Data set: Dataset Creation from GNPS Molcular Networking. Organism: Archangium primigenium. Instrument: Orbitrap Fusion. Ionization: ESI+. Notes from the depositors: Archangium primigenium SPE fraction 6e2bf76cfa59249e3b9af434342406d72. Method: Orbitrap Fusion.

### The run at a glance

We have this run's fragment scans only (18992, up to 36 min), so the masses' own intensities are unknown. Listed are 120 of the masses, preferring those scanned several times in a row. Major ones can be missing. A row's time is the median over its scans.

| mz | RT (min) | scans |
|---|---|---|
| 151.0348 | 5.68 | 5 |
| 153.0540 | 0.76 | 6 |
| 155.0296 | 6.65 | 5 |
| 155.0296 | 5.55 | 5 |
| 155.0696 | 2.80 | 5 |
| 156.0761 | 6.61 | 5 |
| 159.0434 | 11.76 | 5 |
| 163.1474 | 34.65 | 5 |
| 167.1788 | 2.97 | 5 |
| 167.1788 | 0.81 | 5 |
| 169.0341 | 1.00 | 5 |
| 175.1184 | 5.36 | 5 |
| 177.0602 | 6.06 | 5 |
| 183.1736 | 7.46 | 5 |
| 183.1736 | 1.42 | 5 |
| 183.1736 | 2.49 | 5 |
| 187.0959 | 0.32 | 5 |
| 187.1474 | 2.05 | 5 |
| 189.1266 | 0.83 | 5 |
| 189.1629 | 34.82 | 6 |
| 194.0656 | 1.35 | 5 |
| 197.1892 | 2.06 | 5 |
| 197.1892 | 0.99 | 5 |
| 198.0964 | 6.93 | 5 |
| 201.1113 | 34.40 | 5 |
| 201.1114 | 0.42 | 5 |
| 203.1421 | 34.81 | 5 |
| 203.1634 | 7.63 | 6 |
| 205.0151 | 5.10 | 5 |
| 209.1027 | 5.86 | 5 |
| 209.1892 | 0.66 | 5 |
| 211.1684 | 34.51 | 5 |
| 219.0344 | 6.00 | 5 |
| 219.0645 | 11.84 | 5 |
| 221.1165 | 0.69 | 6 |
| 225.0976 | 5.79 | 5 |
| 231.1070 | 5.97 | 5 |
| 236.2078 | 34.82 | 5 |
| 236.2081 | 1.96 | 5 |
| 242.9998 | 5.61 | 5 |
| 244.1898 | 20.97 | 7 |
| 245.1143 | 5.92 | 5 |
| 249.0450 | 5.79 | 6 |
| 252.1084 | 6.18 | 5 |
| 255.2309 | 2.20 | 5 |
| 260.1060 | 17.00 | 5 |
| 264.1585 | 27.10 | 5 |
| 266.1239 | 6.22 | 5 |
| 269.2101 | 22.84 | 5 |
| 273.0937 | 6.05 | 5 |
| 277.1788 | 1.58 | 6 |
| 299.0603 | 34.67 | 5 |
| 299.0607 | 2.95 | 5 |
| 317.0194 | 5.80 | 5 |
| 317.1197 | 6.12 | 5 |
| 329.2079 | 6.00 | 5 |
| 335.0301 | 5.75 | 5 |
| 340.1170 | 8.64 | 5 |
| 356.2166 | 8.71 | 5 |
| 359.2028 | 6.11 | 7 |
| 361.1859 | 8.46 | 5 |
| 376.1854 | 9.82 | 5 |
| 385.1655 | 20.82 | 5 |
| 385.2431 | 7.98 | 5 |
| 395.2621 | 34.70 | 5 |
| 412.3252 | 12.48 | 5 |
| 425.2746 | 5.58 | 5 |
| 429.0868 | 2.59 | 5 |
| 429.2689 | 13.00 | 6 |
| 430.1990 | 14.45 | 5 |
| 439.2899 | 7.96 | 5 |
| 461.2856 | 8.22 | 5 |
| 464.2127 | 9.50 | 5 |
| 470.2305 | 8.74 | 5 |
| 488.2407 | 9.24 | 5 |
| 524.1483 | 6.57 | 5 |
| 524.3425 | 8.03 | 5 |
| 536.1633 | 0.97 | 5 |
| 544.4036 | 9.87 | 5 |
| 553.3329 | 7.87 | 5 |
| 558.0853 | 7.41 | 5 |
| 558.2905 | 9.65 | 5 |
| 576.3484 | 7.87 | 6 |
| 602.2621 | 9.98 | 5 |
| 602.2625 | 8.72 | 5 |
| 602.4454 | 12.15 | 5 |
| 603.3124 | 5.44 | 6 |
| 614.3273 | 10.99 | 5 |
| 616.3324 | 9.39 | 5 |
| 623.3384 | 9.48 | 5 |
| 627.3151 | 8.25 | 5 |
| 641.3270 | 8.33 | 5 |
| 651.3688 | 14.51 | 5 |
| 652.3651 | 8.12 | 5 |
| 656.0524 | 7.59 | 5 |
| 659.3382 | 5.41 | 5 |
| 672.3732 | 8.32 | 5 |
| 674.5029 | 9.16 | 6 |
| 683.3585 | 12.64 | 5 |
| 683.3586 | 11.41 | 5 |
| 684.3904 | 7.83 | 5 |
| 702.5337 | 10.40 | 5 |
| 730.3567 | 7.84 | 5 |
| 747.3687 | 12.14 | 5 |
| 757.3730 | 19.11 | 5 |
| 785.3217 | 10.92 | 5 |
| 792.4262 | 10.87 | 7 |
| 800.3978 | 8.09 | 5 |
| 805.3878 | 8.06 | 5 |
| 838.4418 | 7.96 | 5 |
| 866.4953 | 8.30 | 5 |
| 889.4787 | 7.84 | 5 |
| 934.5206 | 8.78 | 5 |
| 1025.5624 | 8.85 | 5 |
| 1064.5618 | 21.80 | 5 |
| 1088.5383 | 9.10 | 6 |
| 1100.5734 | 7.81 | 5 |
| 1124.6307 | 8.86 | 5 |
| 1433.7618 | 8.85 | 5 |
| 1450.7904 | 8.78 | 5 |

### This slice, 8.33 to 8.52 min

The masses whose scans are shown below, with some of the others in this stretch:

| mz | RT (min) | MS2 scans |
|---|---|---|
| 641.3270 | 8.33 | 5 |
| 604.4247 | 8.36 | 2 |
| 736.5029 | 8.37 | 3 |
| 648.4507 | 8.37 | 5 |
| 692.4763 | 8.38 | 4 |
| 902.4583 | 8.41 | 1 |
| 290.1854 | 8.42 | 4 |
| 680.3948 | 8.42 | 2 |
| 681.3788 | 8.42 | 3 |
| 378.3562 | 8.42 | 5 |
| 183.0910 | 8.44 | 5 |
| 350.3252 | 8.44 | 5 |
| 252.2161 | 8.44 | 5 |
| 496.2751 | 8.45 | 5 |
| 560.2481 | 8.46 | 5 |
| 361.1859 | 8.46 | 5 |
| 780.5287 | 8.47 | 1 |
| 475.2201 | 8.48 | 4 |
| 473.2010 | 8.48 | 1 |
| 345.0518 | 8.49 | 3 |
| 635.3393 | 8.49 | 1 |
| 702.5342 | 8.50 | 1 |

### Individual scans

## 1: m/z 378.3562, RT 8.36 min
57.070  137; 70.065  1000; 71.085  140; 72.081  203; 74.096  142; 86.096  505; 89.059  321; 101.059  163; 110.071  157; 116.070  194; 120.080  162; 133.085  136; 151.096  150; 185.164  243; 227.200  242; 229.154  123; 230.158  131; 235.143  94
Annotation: Ion formula probably C21H48NO4+. The call may need more than this one scan. Estimated probability 0.64.
Peak assignments:
  57.070 C4H9+
  71.085 C5H11+
  101.059 C5H9O2+
  151.096 C6H15O4+

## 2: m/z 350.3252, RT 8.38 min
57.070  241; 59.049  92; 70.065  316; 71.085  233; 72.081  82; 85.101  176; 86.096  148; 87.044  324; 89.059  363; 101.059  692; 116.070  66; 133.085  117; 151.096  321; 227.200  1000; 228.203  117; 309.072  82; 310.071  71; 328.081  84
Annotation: Ion formula probably C19H44NO4+. Estimated probability 0.55.
Peak assignments:
  57.070 C4H9+
  59.049 C3H7O+
  71.085 C5H11+
  85.101 C6H13+
  87.044 C4H7O2+
  101.059 C5H9O2+
  151.096 C6H15O4+

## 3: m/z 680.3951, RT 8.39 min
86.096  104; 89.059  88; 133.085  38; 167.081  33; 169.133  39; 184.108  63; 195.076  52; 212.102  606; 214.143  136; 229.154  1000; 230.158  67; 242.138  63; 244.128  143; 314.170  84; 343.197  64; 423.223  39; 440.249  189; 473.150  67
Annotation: Ion formula probably C32H54N7O9+. Estimated probability 0.87.
Peak assignments:
  86.096 C5H12N+
  184.108 C8H14N3O2+
  195.076 C9H11N2O3+
  212.102 C9H14N3O3+
  214.143 C11H20NO3+
  229.154 C11H21N2O3+
  242.138 C12H20NO4+
  244.128 C10H18N3O4+
  314.170 C14H24N3O5+
  343.197 C15H27N4O5+
  440.249 C20H34N5O6+

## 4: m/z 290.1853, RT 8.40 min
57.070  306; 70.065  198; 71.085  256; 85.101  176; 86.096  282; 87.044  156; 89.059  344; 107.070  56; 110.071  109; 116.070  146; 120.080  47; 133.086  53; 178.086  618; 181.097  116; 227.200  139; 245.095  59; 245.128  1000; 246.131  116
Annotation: Ion formula probably C16H24N3O2+. Estimated probability 0.52.
Peak assignments:
  57.070 C4H9+
  70.065 C4H8N+
  71.085 C5H11+
  85.101 C6H13+
  86.096 C5H12N+
  87.044 C4H7O2+
  110.071 C5H8N3+
  116.070 C5H10NO2+
  120.080 C8H10N+
  178.086 C10H12NO2+
  181.097 C9H13N2O2+
  245.128 C14H17N2O2+

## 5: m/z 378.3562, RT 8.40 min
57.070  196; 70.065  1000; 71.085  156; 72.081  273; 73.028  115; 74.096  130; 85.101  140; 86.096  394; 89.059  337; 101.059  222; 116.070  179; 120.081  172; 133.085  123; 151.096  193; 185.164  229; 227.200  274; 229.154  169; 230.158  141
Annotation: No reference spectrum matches. No confident formula. Low-mass fragments fit 151.096 C6H15O4+, 133.085 C6H13O3+, 120.081 C8H10N+, 116.070 C5H10NO2+, 101.059 C5H9O2+, 89.059 C4H9O2+, 86.096 C5H12N+, 85.101 C6H13+, 74.096 C4H12N+, 73.028 C3H5O2+, 72.081 C4H10N+, 71.085 C5H11+, 70.065 C4H8N+, 57.070 C4H9+.

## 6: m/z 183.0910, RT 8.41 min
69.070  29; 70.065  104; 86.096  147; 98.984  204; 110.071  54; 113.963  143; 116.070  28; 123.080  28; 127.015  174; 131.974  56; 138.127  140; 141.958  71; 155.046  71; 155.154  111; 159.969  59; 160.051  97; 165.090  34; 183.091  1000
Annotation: Ion formula probably C12H11N2+. The call may need more than this one scan.

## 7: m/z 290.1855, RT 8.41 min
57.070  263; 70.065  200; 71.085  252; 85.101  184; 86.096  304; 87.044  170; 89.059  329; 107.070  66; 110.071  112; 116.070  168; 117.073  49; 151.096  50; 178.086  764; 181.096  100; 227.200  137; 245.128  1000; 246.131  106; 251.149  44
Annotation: Ion formula probably C16H24N3O2+. Estimated probability 0.52.
Peak assignments:
  57.070 C4H9+
  70.065 C4H8N+
  71.085 C5H11+
  85.101 C6H13+
  86.096 C5H12N+
  87.044 C4H7O2+
  110.071 C5H8N3+
  116.070 C5H10NO2+
  178.086 C10H12NO2+
  181.096 C9H13N2O2+
  245.128 C14H17N2O2+

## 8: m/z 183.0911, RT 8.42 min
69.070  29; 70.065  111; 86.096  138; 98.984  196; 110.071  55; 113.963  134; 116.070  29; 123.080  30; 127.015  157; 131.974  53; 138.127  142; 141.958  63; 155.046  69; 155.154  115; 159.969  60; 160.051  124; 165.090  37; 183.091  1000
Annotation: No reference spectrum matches. No confident formula. Low-mass fragments fit 86.096 C5H12N+.

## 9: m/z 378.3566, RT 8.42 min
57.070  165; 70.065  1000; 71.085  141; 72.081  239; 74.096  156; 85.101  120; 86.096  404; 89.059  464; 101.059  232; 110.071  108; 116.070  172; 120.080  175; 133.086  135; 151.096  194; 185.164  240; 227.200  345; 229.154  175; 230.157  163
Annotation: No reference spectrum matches. No confident formula. Low-mass fragments fit 151.096 C6H15O4+, 133.086 C6H13O3+, 120.080 C8H10N+, 116.070 C5H10NO2+, 110.071 C5H8N3+, 101.059 C5H9O2+, 89.059 C4H9O2+, 86.096 C5H12N+, 85.101 C6H13+, 74.096 C4H12N+, 72.081 C4H10N+, 71.085 C5H11+, 70.065 C4H8N+, 57.070 C4H9+.

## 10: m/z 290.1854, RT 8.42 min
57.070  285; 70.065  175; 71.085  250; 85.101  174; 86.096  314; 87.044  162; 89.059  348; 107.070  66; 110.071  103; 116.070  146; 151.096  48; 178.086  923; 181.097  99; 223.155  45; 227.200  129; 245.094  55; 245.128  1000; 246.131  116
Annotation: Ion formula probably C16H24N3O2+. Estimated probability 0.52.
Peak assignments:
  57.070 C4H9+
  70.065 C4H8N+
  71.085 C5H11+
  85.101 C6H13+
  86.096 C5H12N+
  87.044 C4H7O2+
  110.071 C5H8N3+
  116.070 C5H10NO2+
  178.086 C10H12NO2+
  181.097 C9H13N2O2+
  245.128 C14H17N2O2+

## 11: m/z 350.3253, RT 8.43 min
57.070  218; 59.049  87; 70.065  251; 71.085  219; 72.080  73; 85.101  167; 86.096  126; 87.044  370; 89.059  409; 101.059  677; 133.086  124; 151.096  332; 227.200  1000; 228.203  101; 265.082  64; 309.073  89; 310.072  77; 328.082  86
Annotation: Ion formula probably C19H44NO4+. Estimated probability 0.88.
Peak assignments:
  57.070 C4H9+
  59.049 C3H7O+
  71.085 C5H11+
  85.101 C6H13+
  87.044 C4H7O2+
  101.059 C5H9O2+
  151.096 C6H15O4+

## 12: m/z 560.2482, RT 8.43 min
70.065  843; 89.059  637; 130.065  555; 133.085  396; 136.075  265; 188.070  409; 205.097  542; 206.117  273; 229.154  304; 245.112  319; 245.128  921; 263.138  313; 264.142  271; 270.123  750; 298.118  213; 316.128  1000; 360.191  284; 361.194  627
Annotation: Ion formula probably C30H34N5O6+. Estimated probability 0.65.
Peak assignments:
  70.065 C4H8N+
  130.065 C9H8N+
  136.075 C8H10NO+
  188.070 C11H10NO2+
  205.097 C11H13N2O2+
  206.117 C12H16NO2+
  229.154 C11H21N2O3+
  245.112 C10H17N2O5+
  245.128 C14H17N2O2+
  263.138 C14H19N2O3+
  270.123 C15H16N3O2+
  298.118 C16H16N3O3+
  316.128 C16H18N3O4+
  360.191 C19H26N3O4+

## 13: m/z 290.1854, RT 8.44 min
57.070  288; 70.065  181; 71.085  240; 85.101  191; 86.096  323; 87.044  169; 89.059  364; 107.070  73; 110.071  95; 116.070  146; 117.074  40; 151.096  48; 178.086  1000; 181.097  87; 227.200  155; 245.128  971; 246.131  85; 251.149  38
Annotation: Ion formula probably C16H24N3O2+. Estimated probability 0.52.
Peak assignments:
  57.070 C4H9+
  70.065 C4H8N+
  71.085 C5H11+
  85.101 C6H13+
  86.096 C5H12N+
  87.044 C4H7O2+
  110.071 C5H8N3+
  116.070 C5H10NO2+
  178.086 C10H12NO2+
  181.097 C9H13N2O2+
  245.128 C14H17N2O2+

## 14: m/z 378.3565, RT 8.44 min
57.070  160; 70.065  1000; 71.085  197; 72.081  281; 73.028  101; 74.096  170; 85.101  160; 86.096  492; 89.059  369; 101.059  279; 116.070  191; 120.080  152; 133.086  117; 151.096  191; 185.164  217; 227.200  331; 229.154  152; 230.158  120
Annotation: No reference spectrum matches. No confident formula. Low-mass fragments fit 151.096 C6H15O4+, 133.086 C6H13O3+, 120.080 C8H10N+, 116.070 C5H10NO2+, 101.059 C5H9O2+, 89.059 C4H9O2+, 86.096 C5H12N+, 85.101 C6H13+, 74.096 C4H12N+, 73.028 C3H5O2+, 72.081 C4H10N+, 71.085 C5H11+, 70.065 C4H8N+, 57.070 C4H9+.

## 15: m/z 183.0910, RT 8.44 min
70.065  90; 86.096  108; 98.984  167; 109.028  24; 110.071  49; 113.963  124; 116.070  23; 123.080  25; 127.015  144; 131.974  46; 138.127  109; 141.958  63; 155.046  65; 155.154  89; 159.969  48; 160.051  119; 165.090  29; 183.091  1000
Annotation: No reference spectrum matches. No confident formula. Low-mass fragments fit 86.096 C5H12N+.

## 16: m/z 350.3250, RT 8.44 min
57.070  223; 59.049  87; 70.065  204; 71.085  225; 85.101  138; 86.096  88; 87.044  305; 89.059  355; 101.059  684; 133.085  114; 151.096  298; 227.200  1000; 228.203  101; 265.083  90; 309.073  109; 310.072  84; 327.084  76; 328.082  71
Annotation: Ion formula probably C19H44NO4+. Estimated probability 0.55.
Peak assignments:
  57.070 C4H9+
  59.049 C3H7O+
  71.085 C5H11+
  85.101 C6H13+
  87.044 C4H7O2+
  101.059 C5H9O2+
  151.096 C6H15O4+

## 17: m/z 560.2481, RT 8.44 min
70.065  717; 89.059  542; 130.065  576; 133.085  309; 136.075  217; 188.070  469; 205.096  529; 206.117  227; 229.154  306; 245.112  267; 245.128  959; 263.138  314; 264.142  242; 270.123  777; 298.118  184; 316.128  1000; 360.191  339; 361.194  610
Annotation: Ion formula probably C30H34N5O6+. Estimated probability 0.65.
Peak assignments:
  70.065 C4H8N+
  130.065 C9H8N+
  136.075 C8H10NO+
  188.070 C11H10NO2+
  205.096 C11H13N2O2+
  206.117 C12H16NO2+
  229.154 C11H21N2O3+
  245.112 C10H17N2O5+
  245.128 C14H17N2O2+
  263.138 C14H19N2O3+
  270.123 C15H16N3O2+
  298.118 C16H16N3O3+
  316.128 C16H18N3O4+
  360.191 C19H26N3O4+

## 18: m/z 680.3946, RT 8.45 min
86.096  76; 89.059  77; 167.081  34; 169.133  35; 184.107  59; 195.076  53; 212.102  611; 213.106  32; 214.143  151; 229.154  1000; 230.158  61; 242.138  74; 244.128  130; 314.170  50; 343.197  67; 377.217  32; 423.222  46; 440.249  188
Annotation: Ion formula probably C32H54N7O9+. Estimated probability 0.87.
Peak assignments:
  86.096 C5H12N+
  184.107 C8H14N3O2+
  195.076 C9H11N2O3+
  212.102 C9H14N3O3+
  214.143 C11H20NO3+
  229.154 C11H21N2O3+
  242.138 C12H20NO4+
  244.128 C10H18N3O4+
  314.170 C14H24N3O5+
  343.197 C15H27N4O5+
  423.222 C20H31N4O6+
  440.249 C20H34N5O6+

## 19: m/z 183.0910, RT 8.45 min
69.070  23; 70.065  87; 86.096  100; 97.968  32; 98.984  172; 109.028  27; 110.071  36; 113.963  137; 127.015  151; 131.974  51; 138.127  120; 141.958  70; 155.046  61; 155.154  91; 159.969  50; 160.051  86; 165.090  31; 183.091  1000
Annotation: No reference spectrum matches. No confident formula. Low-mass fragments fit 86.096 C5H12N+.

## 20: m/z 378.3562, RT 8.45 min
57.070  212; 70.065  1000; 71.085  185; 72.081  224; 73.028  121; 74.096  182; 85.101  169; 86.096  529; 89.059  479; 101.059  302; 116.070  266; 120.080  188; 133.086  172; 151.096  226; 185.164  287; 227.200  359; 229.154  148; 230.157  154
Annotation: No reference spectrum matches. No confident formula. Low-mass fragments fit 151.096 C6H15O4+, 133.086 C6H13O3+, 120.080 C8H10N+, 116.070 C5H10NO2+, 101.059 C5H9O2+, 89.059 C4H9O2+, 86.096 C5H12N+, 85.101 C6H13+, 74.096 C4H12N+, 73.028 C3H5O2+, 72.081 C4H10N+, 71.085 C5H11+, 70.065 C4H8N+, 57.070 C4H9+.

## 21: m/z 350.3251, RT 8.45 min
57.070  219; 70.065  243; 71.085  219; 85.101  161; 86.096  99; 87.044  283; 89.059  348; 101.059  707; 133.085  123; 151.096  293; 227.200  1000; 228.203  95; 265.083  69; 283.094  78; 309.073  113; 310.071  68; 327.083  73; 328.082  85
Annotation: Ion formula probably C19H44NO4+. Estimated probability 0.88. Likely class: Organooxygen compounds.
Peak assignments:
  57.070 C4H9+
  71.085 C5H11+
  85.101 C6H13+
  87.044 C4H7O2+
  101.059 C5H9O2+
  151.096 C6H15O4+

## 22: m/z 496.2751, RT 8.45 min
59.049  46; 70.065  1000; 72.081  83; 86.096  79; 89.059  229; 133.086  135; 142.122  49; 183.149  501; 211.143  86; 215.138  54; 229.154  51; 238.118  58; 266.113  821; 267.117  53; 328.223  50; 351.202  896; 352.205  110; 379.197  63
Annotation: Ion C23H38N5O7+, likely [M+H]+ of C23H37N5O7; structure open. Estimated probability 0.91. Likely class: Polypeptides.
Candidates for C23H37N5O7 [M+H]+, with the chance of each:
  CCC(C)C(NC(=O)C1CCCN1C(=O)CNC(=O)C1CCC(=O)N1)C(=O)NC(C(=O)O)C(C)C (in silico) (0.08)
  CC(C)CC(NC(=O)C1CCCN1C(=O)CNC(=O)C1CCC(=O)N1)C(=O)NC(C(=O)O)C(C)C (in silico) (0.06)
  something else (0.86)
Peak assignments:
  59.049 C3H7O+
  70.065 C4H8N+
  72.081 C4H10N+
  86.096 C5H12N+
  89.059 C4H9O2+
  133.086 C6H13O3+
  142.122 C8H16NO+
  183.149 C10H19N2O+
  211.143 C11H19N2O2+
  215.138 C10H19N2O3+
  229.154 C11H21N2O3+
  238.118 C11H16N3O3+
  266.113 C12H16N3O4+
  328.223 C16H30N3O4+
  351.202 C17H27N4O4+
  379.197 C18H27N4O5+

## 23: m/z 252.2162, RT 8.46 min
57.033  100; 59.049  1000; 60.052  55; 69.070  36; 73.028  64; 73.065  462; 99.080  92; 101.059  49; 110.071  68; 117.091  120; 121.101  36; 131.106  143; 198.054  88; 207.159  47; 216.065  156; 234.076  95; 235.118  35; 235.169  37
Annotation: Ion C12H30NO4+, likely [M+NH4]+ of C12H26O4; structure open. Estimated probability 0.93.
Peak assignments:
  57.033 C3H5O+
  59.049 C3H7O+
  73.028 C3H5O2+
  73.065 C4H9O+
  99.080 C6H11O+
  101.059 C5H9O2+
  117.091 C6H13O2+
  131.106 C7H15O2+
  207.159 C10H23O4+

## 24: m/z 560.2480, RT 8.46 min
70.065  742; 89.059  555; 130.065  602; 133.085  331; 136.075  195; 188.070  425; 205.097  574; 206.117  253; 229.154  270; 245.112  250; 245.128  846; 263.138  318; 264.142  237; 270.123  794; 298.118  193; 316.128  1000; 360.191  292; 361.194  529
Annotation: Ion formula probably C30H34N5O6+. Estimated probability 0.65.
Peak assignments:
  70.065 C4H8N+
  130.065 C9H8N+
  136.075 C8H10NO+
  188.070 C11H10NO2+
  205.097 C11H13N2O2+
  206.117 C12H16NO2+
  229.154 C11H21N2O3+
  245.112 C10H17N2O5+
  245.128 C14H17N2O2+
  263.138 C14H19N2O3+
  270.123 C15H16N3O2+
  298.118 C16H16N3O3+
  316.128 C16H18N3O4+
  360.191 C19H26N3O4+

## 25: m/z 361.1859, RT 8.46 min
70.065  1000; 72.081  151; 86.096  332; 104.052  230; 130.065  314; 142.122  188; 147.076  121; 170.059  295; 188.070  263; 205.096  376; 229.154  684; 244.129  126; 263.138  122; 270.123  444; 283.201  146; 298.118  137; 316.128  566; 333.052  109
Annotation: Ion C18H25N4O4+; neutral C18H24N4O4, RDBE 9; structure open.
Peak assignments:
  70.065 C4H8N+
  72.081 C4H10N+
  86.096 C5H12N+
  130.065 C9H8N+
  142.122 C8H16NO+
  147.076 C5H11N2O3+
  170.059 C11H8NO+
  188.070 C11H10NO2+
  205.096 C11H13N2O2+
  229.154 C11H21N2O3+
  244.129 C10H18N3O4+
  263.138 C14H19N2O3+
  270.123 C15H16N3O2+
  298.118 C16H16N3O3+
  316.128 C16H18N3O4+

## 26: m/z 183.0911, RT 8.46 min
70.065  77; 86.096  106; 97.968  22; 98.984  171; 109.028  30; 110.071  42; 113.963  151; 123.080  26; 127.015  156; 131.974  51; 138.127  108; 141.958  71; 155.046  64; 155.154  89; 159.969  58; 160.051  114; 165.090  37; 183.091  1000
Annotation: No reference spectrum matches. No confident formula. Low-mass fragments fit 86.096 C5H12N+.

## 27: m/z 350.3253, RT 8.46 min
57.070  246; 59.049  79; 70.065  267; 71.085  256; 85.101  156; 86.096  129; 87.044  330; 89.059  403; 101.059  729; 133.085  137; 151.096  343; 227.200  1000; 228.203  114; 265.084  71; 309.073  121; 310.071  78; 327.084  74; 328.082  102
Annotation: Ion formula probably C19H44NO4+. Estimated probability 0.88. Likely class: Organooxygen compounds.
Peak assignments:
  57.070 C4H9+
  59.049 C3H7O+
  71.085 C5H11+
  85.101 C6H13+
  87.044 C4H7O2+
  101.059 C5H9O2+
  151.096 C6H15O4+

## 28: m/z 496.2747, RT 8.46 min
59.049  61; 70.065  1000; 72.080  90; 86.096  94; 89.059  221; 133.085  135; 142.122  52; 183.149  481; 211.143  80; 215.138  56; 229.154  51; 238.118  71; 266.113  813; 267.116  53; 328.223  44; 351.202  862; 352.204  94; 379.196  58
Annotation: Ion C23H38N5O7+, likely [M+H]+ of C23H37N5O7; structure open. Estimated probability 0.91.
Candidates for C23H37N5O7 [M+H]+, with the chance of each:
  CCC(C)C(NC(=O)C1CCCN1C(=O)CNC(=O)C1CCC(=O)N1)C(=O)NC(C(=O)O)C(C)C (in silico) (0.08)
  CC(C)CC(NC(=O)C1CCCN1C(=O)CNC(=O)C1CCC(=O)N1)C(=O)NC(C(=O)O)C(C)C (in silico) (0.06)
  something else (0.86)
Peak assignments:
  59.049 C3H7O+
  70.065 C4H8N+
  72.080 C4H10N+
  86.096 C5H12N+
  89.059 C4H9O2+
  133.085 C6H13O3+
  142.122 C8H16NO+
  183.149 C10H19N2O+
  211.143 C11H19N2O2+
  215.138 C10H19N2O3+
  229.154 C11H21N2O3+
  238.118 C11H16N3O3+
  266.113 C12H16N3O4+
  328.223 C16H30N3O4+
  351.202 C17H27N4O4+
  379.196 C18H27N4O5+

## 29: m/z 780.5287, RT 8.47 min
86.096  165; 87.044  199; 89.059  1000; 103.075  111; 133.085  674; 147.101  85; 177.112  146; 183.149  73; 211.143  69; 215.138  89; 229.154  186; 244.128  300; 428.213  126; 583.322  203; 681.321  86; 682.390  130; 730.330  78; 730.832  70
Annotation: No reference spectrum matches. No confident formula. Low-mass fragments fit 147.101 C7H15O3+, 133.085 C6H13O3+, 103.075 C5H11O2+, 89.059 C4H9O2+, 87.044 C4H7O2+, 86.096 C5H12N+.

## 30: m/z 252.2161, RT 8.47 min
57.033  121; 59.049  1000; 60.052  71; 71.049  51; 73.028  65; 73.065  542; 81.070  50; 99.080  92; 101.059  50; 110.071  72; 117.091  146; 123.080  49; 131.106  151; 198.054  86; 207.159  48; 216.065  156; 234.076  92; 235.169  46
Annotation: Ion C12H30NO4+, likely [M+NH4]+ of C12H26O4; structure open. Estimated probability 0.93. Likely class: Organooxygen compounds.
Peak assignments:
  57.033 C3H5O+
  59.049 C3H7O+
  71.049 C4H7O+
  73.028 C3H5O2+
  73.065 C4H9O+
  81.070 C6H9+
  99.080 C6H11O+
  101.059 C5H9O2+
  117.091 C6H13O2+
  123.080 C8H11O+
  131.106 C7H15O2+
  207.159 C10H23O4+

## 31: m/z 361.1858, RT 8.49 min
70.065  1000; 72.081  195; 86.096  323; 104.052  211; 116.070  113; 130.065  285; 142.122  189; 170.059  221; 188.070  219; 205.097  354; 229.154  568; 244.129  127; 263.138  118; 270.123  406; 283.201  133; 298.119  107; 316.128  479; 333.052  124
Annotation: Level 4: C18H24N4O4 | [M+H]+.
Peak assignments:
  70.065 C4H8N+
  72.081 C4H10N+
  86.096 C5H12N+
  116.070 C5H10NO2+
  130.065 C9H8N+
  142.122 C8H16NO+
  170.059 C11H8NO+
  188.070 C11H10NO2+
  205.097 C11H13N2O2+
  229.154 C11H21N2O3+
  244.129 C10H18N3O4+
  263.138 C14H19N2O3+
  270.123 C15H16N3O2+
  316.128 C16H18N3O4+

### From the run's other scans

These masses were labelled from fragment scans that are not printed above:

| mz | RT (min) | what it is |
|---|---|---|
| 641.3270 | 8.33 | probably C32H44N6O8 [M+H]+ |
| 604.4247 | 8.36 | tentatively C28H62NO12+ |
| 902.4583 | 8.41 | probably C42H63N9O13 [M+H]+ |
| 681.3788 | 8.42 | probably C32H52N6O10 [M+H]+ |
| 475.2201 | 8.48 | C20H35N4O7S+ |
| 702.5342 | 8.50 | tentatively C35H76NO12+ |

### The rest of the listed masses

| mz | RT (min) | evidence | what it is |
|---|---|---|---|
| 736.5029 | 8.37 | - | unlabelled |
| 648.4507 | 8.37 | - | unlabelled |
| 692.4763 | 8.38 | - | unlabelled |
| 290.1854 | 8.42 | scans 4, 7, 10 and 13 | tentatively C16H24N3O2+ |
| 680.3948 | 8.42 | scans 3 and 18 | tentatively C32H54N7O9+ |
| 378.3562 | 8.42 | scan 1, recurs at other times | tentatively C21H48NO4+ (perhaps background, or a peak's tail) |
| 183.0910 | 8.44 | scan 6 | tentatively C12H11N2+ |
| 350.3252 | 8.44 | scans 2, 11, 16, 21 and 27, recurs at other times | tentatively C19H44NO4+ (perhaps background, or a peak's tail) |
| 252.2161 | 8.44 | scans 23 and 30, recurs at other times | probably C12H26O4 [M+NH4]+ (perhaps background, or a peak's tail) |
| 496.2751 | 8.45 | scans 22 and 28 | probably C23H37N5O7 [M+H]+ |
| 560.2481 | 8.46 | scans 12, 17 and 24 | tentatively C30H34N5O6+ |
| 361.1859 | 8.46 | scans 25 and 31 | probably C18H24N4O4 [M+H]+ |
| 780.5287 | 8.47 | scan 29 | unlabelled |
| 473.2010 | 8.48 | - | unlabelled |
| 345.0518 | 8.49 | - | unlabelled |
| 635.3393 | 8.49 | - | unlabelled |